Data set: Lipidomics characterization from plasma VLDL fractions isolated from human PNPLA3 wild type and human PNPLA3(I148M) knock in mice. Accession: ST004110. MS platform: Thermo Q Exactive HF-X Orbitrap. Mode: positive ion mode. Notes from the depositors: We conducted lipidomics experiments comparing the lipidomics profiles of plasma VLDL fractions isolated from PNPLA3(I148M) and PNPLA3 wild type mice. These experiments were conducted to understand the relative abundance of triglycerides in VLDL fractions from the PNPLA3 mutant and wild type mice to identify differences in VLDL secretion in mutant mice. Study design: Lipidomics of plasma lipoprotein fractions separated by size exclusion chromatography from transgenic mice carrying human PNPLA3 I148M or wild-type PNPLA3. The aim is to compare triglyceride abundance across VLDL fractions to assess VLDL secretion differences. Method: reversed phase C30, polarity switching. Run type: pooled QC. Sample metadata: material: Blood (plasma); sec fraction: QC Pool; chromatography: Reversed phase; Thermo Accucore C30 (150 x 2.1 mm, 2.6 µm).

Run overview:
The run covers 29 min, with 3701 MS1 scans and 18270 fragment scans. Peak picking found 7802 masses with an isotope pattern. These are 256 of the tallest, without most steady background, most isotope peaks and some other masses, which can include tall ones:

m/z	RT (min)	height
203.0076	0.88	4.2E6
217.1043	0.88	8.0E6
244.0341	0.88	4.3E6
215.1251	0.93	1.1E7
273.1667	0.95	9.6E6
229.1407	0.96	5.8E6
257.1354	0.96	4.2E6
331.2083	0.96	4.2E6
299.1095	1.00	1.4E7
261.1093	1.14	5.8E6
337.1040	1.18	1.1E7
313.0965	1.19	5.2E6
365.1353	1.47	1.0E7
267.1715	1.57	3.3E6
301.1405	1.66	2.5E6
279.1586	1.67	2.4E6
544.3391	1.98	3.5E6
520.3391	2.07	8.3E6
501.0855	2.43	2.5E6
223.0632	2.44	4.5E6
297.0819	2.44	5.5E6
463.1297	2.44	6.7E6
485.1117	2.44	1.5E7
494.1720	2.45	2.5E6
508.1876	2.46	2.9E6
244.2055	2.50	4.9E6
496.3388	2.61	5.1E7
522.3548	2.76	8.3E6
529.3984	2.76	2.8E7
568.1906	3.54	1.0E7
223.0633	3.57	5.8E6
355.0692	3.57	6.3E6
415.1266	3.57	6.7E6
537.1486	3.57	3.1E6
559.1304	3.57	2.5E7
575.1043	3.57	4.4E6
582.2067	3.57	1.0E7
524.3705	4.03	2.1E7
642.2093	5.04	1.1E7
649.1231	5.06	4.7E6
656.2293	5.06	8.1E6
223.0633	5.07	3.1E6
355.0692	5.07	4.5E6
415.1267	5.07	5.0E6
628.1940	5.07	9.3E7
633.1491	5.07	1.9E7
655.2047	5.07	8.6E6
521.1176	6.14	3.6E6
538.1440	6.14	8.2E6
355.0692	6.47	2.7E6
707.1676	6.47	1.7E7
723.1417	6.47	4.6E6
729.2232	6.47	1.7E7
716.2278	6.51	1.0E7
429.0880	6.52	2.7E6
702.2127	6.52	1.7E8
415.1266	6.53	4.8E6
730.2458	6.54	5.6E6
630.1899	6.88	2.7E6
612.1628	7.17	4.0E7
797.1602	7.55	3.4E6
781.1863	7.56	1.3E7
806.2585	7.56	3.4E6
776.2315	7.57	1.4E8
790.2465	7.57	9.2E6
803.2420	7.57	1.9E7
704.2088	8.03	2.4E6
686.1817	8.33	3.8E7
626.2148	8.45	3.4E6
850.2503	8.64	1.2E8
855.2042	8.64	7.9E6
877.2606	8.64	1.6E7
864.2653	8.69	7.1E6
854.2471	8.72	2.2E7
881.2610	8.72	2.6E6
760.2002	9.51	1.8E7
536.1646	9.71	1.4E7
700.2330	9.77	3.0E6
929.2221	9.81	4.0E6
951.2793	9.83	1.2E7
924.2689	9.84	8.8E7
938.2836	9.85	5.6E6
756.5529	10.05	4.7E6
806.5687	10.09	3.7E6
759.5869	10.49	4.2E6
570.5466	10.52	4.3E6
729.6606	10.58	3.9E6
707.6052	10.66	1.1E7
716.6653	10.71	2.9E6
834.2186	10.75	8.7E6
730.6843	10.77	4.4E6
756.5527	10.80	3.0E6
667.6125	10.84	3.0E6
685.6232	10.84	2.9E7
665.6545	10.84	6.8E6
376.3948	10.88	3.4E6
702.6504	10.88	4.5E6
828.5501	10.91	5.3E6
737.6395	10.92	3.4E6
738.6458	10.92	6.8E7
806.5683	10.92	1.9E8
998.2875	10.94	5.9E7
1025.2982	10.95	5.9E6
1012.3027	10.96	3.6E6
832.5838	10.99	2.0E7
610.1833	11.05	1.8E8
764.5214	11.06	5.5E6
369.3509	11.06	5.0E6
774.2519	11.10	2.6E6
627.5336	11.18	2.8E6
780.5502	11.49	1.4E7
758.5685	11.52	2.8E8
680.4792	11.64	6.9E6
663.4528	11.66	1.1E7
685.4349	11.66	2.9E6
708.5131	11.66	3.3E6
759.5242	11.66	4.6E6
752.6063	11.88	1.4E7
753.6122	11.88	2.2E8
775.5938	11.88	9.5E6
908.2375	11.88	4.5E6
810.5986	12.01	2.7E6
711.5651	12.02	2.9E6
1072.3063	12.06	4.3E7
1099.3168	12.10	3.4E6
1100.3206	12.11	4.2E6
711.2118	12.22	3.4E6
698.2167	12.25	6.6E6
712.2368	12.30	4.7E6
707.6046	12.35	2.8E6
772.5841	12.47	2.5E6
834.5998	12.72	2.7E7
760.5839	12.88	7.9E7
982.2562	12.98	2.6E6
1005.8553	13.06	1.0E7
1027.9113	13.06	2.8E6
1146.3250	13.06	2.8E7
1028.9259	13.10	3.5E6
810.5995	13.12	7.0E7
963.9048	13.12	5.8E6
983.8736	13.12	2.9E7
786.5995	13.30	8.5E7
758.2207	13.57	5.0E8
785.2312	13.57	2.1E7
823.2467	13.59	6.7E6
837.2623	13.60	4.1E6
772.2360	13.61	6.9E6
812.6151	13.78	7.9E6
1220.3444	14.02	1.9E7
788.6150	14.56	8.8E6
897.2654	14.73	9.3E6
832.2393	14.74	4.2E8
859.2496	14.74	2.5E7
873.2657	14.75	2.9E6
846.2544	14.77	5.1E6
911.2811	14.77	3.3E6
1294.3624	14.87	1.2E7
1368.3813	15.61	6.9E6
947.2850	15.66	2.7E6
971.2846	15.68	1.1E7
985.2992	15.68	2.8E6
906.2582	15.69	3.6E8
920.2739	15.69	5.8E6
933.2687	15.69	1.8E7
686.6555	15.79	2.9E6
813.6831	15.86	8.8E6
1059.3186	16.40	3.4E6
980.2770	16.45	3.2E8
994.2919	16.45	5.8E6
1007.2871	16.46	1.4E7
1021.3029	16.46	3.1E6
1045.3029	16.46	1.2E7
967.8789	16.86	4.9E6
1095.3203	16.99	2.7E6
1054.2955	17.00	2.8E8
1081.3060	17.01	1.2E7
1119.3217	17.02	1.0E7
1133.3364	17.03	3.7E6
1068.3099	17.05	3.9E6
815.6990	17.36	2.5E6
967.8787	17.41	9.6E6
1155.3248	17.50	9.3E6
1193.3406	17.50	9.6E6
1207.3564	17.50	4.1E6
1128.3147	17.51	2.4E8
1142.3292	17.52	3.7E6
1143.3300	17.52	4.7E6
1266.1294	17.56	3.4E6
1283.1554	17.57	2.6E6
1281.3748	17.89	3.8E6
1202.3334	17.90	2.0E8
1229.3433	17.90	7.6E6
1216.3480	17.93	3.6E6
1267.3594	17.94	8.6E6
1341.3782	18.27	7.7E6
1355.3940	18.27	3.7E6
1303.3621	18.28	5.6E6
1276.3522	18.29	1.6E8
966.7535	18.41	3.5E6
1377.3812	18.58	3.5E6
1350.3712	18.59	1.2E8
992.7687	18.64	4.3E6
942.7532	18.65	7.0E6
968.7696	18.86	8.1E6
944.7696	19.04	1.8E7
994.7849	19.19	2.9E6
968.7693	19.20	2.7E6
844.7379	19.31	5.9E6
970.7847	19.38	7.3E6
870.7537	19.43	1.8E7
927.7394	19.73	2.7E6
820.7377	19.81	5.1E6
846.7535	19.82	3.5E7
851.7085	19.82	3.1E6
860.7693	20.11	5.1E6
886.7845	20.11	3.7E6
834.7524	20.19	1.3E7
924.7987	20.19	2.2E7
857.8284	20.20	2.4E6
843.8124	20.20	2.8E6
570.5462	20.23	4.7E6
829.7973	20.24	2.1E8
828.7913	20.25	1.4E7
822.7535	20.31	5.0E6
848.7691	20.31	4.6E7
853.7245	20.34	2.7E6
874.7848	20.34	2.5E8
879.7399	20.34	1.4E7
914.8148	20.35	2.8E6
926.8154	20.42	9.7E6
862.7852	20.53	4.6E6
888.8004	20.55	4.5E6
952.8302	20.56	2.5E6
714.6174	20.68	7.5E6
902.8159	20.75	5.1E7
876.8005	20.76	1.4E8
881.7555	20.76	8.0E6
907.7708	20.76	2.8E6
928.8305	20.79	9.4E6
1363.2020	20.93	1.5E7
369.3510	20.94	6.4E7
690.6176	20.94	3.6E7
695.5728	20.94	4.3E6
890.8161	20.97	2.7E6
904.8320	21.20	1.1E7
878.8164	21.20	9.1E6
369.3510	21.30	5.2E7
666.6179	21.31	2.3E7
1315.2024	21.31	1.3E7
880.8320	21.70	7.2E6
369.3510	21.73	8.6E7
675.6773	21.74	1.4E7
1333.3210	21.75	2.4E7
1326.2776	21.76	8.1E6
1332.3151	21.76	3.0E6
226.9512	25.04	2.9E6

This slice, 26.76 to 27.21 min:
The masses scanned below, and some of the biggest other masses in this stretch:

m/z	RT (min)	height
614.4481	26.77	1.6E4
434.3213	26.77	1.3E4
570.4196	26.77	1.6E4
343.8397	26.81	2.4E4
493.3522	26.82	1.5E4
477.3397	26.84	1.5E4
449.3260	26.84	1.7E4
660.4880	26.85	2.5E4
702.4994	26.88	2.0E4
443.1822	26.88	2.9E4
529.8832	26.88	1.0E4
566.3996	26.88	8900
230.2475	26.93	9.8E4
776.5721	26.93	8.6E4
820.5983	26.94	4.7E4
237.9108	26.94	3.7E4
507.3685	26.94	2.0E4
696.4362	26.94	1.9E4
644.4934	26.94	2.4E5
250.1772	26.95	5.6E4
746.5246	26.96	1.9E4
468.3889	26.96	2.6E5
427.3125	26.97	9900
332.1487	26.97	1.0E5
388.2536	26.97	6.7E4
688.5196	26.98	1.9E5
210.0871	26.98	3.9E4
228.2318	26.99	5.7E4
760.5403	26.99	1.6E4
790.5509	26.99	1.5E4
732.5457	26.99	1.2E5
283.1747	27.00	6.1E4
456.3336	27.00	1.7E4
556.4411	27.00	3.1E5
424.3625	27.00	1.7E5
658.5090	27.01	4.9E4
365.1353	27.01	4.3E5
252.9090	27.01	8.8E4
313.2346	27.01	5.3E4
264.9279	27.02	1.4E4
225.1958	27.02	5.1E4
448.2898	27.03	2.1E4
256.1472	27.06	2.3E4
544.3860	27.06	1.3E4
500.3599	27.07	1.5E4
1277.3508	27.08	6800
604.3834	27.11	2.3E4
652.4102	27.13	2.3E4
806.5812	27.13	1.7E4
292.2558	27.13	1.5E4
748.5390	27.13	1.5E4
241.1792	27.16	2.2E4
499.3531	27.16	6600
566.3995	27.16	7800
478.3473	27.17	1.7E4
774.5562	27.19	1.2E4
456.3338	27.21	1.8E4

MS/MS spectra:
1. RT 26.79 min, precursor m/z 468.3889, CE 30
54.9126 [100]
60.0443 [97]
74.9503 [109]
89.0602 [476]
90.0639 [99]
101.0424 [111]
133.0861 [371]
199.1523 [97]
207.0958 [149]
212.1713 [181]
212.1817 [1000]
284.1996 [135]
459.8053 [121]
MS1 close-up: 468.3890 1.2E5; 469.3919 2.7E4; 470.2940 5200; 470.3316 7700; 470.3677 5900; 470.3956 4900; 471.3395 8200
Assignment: By mass alone: 133.0861 C6H13O3+, 89.0602 C4H9O2+, 60.0443 C2H6NO+. No formula scored well. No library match.

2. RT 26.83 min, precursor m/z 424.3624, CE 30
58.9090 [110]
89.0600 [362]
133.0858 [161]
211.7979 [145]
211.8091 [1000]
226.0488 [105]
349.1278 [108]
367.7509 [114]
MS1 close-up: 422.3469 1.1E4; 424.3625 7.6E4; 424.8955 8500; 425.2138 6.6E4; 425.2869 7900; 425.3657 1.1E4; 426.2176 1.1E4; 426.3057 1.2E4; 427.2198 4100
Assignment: Ion formula probably C22H50NO6+. Much of the strong signal is not assigned to this ion.

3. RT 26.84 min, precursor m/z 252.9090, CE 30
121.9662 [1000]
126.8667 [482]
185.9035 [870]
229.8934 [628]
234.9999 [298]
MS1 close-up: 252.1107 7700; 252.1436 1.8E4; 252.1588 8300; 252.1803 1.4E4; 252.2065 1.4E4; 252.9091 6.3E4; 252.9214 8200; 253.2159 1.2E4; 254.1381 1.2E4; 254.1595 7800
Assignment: Likely inorganic or metal-containing ion.

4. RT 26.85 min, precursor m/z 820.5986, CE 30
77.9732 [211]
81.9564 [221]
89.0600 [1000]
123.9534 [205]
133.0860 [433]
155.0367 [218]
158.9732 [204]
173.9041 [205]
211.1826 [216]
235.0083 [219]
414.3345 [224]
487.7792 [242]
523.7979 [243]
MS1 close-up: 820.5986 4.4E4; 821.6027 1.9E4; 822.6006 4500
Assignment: By mass alone: 133.0860 C6H13O3+, 89.0600 C4H9O2+. No formula scored well. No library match.

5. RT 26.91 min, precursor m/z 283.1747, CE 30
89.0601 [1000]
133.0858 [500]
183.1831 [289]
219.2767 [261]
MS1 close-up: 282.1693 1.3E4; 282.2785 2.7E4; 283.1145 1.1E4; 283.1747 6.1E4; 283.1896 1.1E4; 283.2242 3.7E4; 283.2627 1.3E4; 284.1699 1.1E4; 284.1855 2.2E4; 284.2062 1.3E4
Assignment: Tentatively Hexaethylene glycol, OCCOCCOCCOCCOCCOCCO (C12H26O7, [M+H]+). The spectrum may be mixed.
Peak formulas, by exact mass: 89.0601 C4H9O2+; 133.0858 C6H13O3+
Candidates for C12H26O7 [M+H]+, with the chance of each: 60% Hexaethylene glycol, OCCOCCOCCOCCOCCOCCO; 40% other

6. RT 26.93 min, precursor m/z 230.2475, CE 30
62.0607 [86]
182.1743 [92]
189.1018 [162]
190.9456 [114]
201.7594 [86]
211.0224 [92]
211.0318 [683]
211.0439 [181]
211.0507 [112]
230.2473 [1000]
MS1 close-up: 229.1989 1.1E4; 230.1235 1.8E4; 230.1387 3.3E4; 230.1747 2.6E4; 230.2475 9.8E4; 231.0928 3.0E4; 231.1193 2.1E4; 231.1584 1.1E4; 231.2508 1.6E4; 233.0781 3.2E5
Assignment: Ion formula probably C14H32NO+. Much of the strong signal is not assigned to this ion.

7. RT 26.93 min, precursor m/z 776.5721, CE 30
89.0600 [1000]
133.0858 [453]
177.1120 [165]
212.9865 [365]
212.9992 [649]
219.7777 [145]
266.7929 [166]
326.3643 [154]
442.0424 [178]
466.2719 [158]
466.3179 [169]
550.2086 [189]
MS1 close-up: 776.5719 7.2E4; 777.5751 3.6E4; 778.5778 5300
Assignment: Ion formula probably C38H82NO14+. This spectrum alone may not be enough to confirm it.

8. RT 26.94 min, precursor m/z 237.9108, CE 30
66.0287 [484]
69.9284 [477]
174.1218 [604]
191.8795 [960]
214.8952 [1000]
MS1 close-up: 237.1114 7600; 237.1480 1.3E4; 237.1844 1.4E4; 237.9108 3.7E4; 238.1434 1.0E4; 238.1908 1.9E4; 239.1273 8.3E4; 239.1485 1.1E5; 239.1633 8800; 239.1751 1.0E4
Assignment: Likely inorganic or metal-containing ion. The spectrum may be mixed.

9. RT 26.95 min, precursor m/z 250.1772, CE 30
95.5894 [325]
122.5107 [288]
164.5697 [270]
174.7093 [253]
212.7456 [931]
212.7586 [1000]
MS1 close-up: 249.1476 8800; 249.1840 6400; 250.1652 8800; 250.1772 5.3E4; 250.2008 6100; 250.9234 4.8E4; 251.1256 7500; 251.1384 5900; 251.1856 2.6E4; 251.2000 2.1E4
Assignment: Ion formula C13H25NNaO2+; adduct and structure open. This ion alone may not settle the call. Much of the strong signal is not assigned to this ion.

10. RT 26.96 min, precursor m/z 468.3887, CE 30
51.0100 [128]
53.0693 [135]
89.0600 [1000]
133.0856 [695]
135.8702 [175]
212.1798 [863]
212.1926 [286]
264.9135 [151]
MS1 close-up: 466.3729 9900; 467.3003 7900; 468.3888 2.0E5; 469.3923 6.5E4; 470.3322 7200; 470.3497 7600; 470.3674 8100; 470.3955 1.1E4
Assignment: By mass alone: 133.0856 C6H13O3+, 89.0600 C4H9O2+. No formula scored well. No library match.

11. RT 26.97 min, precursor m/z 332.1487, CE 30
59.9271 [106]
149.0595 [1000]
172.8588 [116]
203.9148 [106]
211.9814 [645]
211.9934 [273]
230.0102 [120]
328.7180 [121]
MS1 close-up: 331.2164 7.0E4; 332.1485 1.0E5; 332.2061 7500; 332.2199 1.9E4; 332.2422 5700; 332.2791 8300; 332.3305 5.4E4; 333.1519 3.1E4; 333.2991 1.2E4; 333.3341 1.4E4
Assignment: Ion formula probably C18H22NO5+. Much of the strong signal is not assigned to this ion.

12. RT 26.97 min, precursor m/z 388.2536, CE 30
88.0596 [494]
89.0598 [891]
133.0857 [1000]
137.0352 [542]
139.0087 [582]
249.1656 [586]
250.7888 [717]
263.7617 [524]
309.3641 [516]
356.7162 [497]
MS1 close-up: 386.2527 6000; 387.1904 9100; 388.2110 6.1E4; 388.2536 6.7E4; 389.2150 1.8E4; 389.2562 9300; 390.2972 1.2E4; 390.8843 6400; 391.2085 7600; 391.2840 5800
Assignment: Likely Octaethylene glycol, OCCOCCOCCOCCOCCOCCOCCOCCO (C16H34O9, [M+NH4]+). Much of the strong signal is not assigned to this ion.

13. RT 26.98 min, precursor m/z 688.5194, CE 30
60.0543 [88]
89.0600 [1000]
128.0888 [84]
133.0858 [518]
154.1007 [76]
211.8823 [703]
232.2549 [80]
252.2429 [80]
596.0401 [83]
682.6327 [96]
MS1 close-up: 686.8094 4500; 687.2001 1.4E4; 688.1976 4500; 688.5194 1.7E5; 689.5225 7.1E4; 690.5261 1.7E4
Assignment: Ion formula probably C34H74NO12+.
Peak formulas, by exact mass: 89.0600 C4H9O2+; 133.0858 C6H13O3+
Candidates for C34H70O12 [M+NH4]+, with the chance of each: 22% CCCCCCCCCCCCOCCOCCOCCOCCOCCOCCOCCOCCOCCOCCOCCO; 4% CCCCCCCOCCOCCOCCOCCOCCOCCOCCOCCOCCOCCOCCOCCCCC; 3% CCCCCCOCCOCCOCCOCCOCCOCCOCCOCCOCCOCCOCCOCCCCCC; 71% other

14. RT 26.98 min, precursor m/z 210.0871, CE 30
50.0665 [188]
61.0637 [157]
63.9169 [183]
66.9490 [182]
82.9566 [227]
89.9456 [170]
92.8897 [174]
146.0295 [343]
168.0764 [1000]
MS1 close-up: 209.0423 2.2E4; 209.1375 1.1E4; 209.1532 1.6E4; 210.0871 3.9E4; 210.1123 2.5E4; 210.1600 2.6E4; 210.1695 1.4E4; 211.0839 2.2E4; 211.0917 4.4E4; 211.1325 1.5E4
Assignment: Losses from the precursor: C2H2O to 168.0764. By mass alone: 168.0764 C7H10N3O2+. No formula scored well. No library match. The spectrum may be mixed.

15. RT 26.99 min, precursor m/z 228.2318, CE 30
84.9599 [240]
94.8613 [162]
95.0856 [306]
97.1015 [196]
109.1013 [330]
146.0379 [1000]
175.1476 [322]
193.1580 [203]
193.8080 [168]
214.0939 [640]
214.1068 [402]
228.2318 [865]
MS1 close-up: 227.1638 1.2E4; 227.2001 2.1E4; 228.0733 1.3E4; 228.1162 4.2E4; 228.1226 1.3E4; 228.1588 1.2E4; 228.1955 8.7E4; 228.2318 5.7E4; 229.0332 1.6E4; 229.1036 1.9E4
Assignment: Ion formula probably C14H30NO+. This spectrum alone may not be enough to confirm it. Much of the strong signal is not assigned to this ion. The spectrum may be mixed.

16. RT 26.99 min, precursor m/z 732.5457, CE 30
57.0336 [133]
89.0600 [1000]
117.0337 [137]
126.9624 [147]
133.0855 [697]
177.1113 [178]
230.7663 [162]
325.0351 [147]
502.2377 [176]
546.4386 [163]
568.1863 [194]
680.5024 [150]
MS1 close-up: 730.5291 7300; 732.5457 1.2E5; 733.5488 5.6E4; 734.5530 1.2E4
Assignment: Likely formula C36H74O13 ([M+NH4]+, ion C36H78NO13+).
Peak formulas, by exact mass: 57.0336 C3H5O+; 89.0600 C4H9O2+; 117.0337 C8H5O+; 133.0855 C6H13O3+
Candidates for C36H74O13 [M+NH4]+, with the chance of each: 46% CCCCCCCCCCCCOCCOCCOCCOCCOCCOCCOCCOCCOCCOCCOCCOCCO; 10% CCCCCCOCCOCCOCCOCCOCCOCCOCCOCCOCCOCCOCCOCCOCCCCCC; 10% CCCCCCCOCCOCCOCCOCCOCCOCCOCCOCCOCCOCCOCCOCCOCCCCC; 5% CCCCCCCCOCCOCCOCCOCCOCCOCCOCCOCCOCCOCCOCCOCCOCCCC; 3% CCCCCCCCCCCCOCCCOCOCCOCCOCCOCCOCCOCCOCCOCCOCCOCCO; 26% other

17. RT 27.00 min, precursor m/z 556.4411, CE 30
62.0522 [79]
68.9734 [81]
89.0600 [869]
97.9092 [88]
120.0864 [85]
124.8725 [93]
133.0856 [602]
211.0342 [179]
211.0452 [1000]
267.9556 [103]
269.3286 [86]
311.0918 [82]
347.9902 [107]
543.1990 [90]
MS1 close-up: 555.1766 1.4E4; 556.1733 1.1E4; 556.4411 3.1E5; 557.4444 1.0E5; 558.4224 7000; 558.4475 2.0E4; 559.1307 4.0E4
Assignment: Ion formula probably C28H62NO9+.
Peak formulas, by exact mass: 89.0600 C4H9O2+; 133.0856 C6H13O3+; 211.0452 C6H11O8+
Candidates for C28H58O9 [M+NH4]+, with the chance of each: 45% Octaethylene glycol monododecyl ether, CCCCCCCCCCCCOCCOCCOCCOCCOCCOCCOCCOCCO; 55% other

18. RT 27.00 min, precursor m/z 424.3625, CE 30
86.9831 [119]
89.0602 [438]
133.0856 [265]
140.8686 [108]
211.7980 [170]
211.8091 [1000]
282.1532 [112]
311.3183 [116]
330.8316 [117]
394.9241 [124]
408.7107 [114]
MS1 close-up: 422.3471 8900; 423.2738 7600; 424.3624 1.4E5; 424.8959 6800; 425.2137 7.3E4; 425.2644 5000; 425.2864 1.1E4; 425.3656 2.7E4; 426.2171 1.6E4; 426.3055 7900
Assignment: Ion formula probably C22H50NO6+. Much of the strong signal is not assigned to this ion.

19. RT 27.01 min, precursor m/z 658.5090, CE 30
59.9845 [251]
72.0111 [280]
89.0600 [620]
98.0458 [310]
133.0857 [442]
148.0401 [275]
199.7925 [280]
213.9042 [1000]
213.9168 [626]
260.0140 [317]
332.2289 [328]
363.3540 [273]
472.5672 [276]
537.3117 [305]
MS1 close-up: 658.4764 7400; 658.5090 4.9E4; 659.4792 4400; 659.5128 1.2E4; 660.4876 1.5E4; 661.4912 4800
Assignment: By mass alone: 133.0857 C6H13O3+, 89.0600 C4H9O2+. No formula scored well. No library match.

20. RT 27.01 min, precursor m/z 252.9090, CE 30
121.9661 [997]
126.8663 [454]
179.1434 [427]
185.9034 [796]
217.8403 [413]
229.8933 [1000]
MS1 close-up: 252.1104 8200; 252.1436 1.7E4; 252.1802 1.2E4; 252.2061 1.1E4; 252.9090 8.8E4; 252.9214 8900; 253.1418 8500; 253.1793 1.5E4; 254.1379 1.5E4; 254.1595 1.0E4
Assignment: Likely inorganic or metal-containing ion.

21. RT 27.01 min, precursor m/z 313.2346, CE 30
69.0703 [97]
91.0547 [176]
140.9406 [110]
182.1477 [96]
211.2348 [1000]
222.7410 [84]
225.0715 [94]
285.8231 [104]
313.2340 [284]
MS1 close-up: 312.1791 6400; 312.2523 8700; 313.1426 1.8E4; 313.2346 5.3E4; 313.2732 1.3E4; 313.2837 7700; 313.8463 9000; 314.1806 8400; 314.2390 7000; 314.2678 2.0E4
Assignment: By mass alone: 91.0547 C7H7+, 69.0703 C5H9+. No formula scored well. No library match.

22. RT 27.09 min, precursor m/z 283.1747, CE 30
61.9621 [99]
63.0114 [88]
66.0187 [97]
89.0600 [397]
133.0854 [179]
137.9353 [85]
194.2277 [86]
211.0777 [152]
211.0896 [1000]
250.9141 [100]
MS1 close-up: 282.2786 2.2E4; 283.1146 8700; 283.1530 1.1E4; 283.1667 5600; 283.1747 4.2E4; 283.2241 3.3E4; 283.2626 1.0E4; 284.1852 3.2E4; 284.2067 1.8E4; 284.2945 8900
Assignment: Ion formula probably C12H27O7+. Much of the strong signal is not assigned to this ion. The spectrum may be mixed.

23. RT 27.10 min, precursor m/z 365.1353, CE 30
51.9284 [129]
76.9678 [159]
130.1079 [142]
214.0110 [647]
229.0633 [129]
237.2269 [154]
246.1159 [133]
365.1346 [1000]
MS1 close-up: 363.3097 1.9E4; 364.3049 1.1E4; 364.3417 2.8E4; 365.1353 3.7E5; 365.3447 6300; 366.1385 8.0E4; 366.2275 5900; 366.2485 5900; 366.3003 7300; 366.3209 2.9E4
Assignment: Ion formula probably C20H22NaO5+. This ion alone may not settle the call. Much of the strong signal is not assigned to this ion.

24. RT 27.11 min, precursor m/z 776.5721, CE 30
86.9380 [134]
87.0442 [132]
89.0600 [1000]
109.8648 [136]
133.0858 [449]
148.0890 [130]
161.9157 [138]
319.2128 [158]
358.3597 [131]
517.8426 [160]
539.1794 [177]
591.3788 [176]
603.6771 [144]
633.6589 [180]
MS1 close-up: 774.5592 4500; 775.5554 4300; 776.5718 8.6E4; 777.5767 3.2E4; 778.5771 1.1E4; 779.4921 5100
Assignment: Ion formula probably C38H82NO14+. This spectrum alone may not be enough to confirm it.
Peak formulas, by exact mass: 87.0442 C4H7O2+; 89.0600 C4H9O2+; 133.0858 C6H13O3+; 148.0890 C10H12O+•; 319.2128 C16H31O6+; 358.3597 C26H46+•
Candidates for C38H78O14 [M+NH4]+, with the chance of each: 23% CCCCCCCCCCCCOCCOCCOCCOCCOCCOCCOCCOCCOCCOCCOCCOCCOCCO; 77% other

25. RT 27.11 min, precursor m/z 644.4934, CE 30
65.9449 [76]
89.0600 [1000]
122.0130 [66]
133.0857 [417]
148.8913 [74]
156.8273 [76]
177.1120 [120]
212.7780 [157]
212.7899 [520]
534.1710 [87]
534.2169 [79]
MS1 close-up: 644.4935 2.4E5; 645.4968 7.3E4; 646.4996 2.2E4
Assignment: Tentatively CCCCCCCCCCCCOCCOCCOCCOCCOCCOCCOCCOCCOCCOCCO or a related isomer (C32H66O11, [M+NH4]+). Class: Organooxygen compounds.
Peak formulas, by exact mass: 89.0600 C4H9O2+; 133.0857 C6H13O3+; 177.1120 C8H17O4+

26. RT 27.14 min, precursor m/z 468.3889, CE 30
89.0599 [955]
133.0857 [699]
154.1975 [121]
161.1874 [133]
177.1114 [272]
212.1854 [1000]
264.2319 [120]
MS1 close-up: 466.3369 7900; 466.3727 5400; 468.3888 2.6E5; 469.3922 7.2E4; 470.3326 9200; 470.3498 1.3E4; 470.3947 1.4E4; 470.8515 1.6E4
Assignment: Ion formula probably C24H54NO7+.
Candidates for C24H50O7 [M+NH4]+, with the chance of each: 22% Hexaethylene glycol monododecyl ether, CCCCCCCCCCCCOCCOCCOCCOCCOCCOCCO; 78% other

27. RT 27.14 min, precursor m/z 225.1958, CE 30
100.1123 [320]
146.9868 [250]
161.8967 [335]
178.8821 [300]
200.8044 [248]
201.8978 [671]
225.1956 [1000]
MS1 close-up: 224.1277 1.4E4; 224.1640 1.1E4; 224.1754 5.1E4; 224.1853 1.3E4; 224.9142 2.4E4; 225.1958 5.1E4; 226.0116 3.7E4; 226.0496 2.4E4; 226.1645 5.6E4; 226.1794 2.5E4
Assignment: Ion formula probably C13H25N2O+. Much of the strong signal is not assigned to this ion. The spectrum may be mixed.

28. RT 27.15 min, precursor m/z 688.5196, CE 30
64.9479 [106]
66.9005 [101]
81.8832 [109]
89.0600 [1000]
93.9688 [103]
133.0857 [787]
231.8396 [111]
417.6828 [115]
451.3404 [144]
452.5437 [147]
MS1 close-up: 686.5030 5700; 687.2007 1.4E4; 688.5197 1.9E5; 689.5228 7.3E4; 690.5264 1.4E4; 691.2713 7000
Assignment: Ion formula probably C34H74NO12+.
Peak formulas, by exact mass: 89.0600 C4H9O2+; 133.0857 C6H13O3+
Candidates for C34H70O12 [M+NH4]+, with the chance of each: 22% CCCCCCCCCCCCOCCOCCOCCOCCOCCOCCOCCOCCOCCOCCOCCO; 5% CCCCCCCOCCOCCOCCOCCOCCOCCOCCOCCOCCOCCOCCOCCCCC; 4% CCCCCCOCCOCCOCCOCCOCCOCCOCCOCCOCCOCCOCCOCCCCCC; 4% CCCCCCCCCOCCOCCOCCOCCOCCOCCOCCOCCOCCOCCOCCOCCC; 3% CCCCCCCCOCCOCCOCCOCCOCCOCCOCCOCCOCCOCCOCCOCCCC; 62% other

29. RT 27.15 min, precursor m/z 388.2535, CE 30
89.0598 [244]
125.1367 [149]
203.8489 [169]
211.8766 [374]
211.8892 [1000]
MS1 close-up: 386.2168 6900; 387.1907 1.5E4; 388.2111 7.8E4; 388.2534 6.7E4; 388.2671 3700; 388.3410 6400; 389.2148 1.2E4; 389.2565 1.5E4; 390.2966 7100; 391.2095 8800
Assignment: Ion formula probably C16H38NO9+. A better scan would help confirm this. Much of the strong signal is not assigned to this ion. The spectrum may be mixed.

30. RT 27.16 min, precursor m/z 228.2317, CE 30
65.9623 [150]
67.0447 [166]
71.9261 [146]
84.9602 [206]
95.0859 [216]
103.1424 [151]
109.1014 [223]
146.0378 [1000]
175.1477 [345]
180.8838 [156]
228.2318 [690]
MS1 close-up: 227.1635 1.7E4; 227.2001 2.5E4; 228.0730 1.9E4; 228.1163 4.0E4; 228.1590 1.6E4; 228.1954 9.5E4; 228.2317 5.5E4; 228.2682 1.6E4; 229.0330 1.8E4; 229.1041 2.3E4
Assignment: Ion formula probably C14H30NO+. This spectrum alone may not be enough to confirm it. Much of the strong signal is not assigned to this ion. The spectrum may be mixed.

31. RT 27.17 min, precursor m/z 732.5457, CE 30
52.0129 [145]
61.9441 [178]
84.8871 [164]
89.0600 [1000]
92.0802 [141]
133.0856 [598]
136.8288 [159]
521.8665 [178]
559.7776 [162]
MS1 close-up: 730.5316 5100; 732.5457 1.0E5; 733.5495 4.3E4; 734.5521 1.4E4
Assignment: Likely formula C36H74O13 ([M+NH4]+, ion C36H78NO13+).
Peak formulas, by exact mass: 89.0600 C4H9O2+; 133.0856 C6H13O3+
Candidates for C36H74O13 [M+NH4]+, with the chance of each: 39% CCCCCCCCCCCCOCCOCCOCCOCCOCCOCCOCCOCCOCCOCCOCCOCCO; 4% CCCCCCCOCCOCCOCCOCCOCCOCCOCCOCCOCCOCCOCCOCCOCCCCC; 3% CCCCCCCCOCCOCCOCCOCCOCCOCCOCCOCCOCCOCCOCCOCCOCCCC; 3% CCCCCCOCCOCCOCCOCCOCCOCCOCCOCCOCCOCCOCCOCCOCCCCCC; 51% other

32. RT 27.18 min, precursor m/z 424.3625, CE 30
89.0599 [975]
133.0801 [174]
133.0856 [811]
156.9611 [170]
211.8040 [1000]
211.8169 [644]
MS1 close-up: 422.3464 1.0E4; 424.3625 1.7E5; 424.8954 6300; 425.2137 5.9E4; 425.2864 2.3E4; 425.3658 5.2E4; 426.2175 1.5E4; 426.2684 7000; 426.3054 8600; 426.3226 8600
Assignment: Ion formula probably C22H50NO6+. Much of the strong signal is not assigned to this ion.

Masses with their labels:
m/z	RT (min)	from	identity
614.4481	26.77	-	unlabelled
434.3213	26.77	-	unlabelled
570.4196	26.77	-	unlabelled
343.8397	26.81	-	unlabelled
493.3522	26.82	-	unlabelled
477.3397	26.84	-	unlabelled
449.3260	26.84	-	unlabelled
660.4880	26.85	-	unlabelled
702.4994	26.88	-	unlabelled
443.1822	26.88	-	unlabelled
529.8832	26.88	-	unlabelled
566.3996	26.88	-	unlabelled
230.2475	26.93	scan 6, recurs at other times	tentatively C14H32NO+ (the spectrum may be mixed) (perhaps background, or a peak's tail)
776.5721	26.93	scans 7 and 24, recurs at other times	tentatively C38H82NO14+ (perhaps background, or a peak's tail)
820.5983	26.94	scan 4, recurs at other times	unlabelled (perhaps background, or a peak's tail)
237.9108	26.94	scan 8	probably an inorganic or metal-containing ion
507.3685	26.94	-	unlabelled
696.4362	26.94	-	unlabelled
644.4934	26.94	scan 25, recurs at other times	tentatively CCCCCCCCCCCCOCCOCCOCCOCCOCCOCCOCCOCCOCCOCCO or an isomer, C32H66O11 [M+NH4]+, usually a lab contaminant (perhaps background, or a peak's tail)
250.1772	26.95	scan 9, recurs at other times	probably C13H25NNaO2+ (the spectrum may be mixed) (perhaps background, or a peak's tail)
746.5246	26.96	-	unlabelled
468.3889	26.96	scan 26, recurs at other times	tentatively C24H54NO7+ (perhaps background, or a peak's tail)
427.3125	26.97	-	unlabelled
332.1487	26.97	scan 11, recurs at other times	tentatively C18H22NO5+ (the spectrum may be mixed) (perhaps background, or a peak's tail)
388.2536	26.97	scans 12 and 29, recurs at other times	likely Octaethylene glycol, C16H34O9 [M+NH4]+ (the spectrum may be mixed), usually a lab contaminant (perhaps background, or a peak's tail)
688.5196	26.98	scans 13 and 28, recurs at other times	tentatively C34H74NO12+ (perhaps background, or a peak's tail)
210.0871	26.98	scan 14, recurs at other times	unlabelled (perhaps background, or a peak's tail)
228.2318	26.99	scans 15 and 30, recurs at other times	tentatively C14H30NO+ (the spectrum may be mixed) (perhaps background, or a peak's tail)
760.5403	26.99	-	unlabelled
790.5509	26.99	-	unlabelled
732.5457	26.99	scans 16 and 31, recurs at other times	probably C36H74O13 [M+NH4]+ (perhaps background, or a peak's tail)
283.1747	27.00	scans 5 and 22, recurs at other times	tentatively Hexaethylene glycol, C12H26O7 [M+H]+ (the spectrum may be mixed), usually a lab contaminant (perhaps background, or a peak's tail)
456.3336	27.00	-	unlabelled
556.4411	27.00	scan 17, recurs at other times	tentatively C28H62NO9+ (perhaps background, or a peak's tail)
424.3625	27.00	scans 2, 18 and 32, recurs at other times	tentatively C22H50NO6+ (the spectrum may be mixed) (perhaps background, or a peak's tail)
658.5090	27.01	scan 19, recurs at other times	unlabelled (perhaps background, or a peak's tail)
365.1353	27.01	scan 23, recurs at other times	tentatively C20H22NaO5+ (the spectrum may be mixed) (perhaps background, or a peak's tail)
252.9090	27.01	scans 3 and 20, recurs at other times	probably an inorganic or metal-containing ion (perhaps background, or a peak's tail)
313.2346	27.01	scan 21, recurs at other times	unlabelled (perhaps background, or a peak's tail)
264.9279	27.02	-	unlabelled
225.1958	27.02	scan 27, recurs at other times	tentatively C13H25N2O+ (the spectrum may be mixed) (perhaps background, or a peak's tail)
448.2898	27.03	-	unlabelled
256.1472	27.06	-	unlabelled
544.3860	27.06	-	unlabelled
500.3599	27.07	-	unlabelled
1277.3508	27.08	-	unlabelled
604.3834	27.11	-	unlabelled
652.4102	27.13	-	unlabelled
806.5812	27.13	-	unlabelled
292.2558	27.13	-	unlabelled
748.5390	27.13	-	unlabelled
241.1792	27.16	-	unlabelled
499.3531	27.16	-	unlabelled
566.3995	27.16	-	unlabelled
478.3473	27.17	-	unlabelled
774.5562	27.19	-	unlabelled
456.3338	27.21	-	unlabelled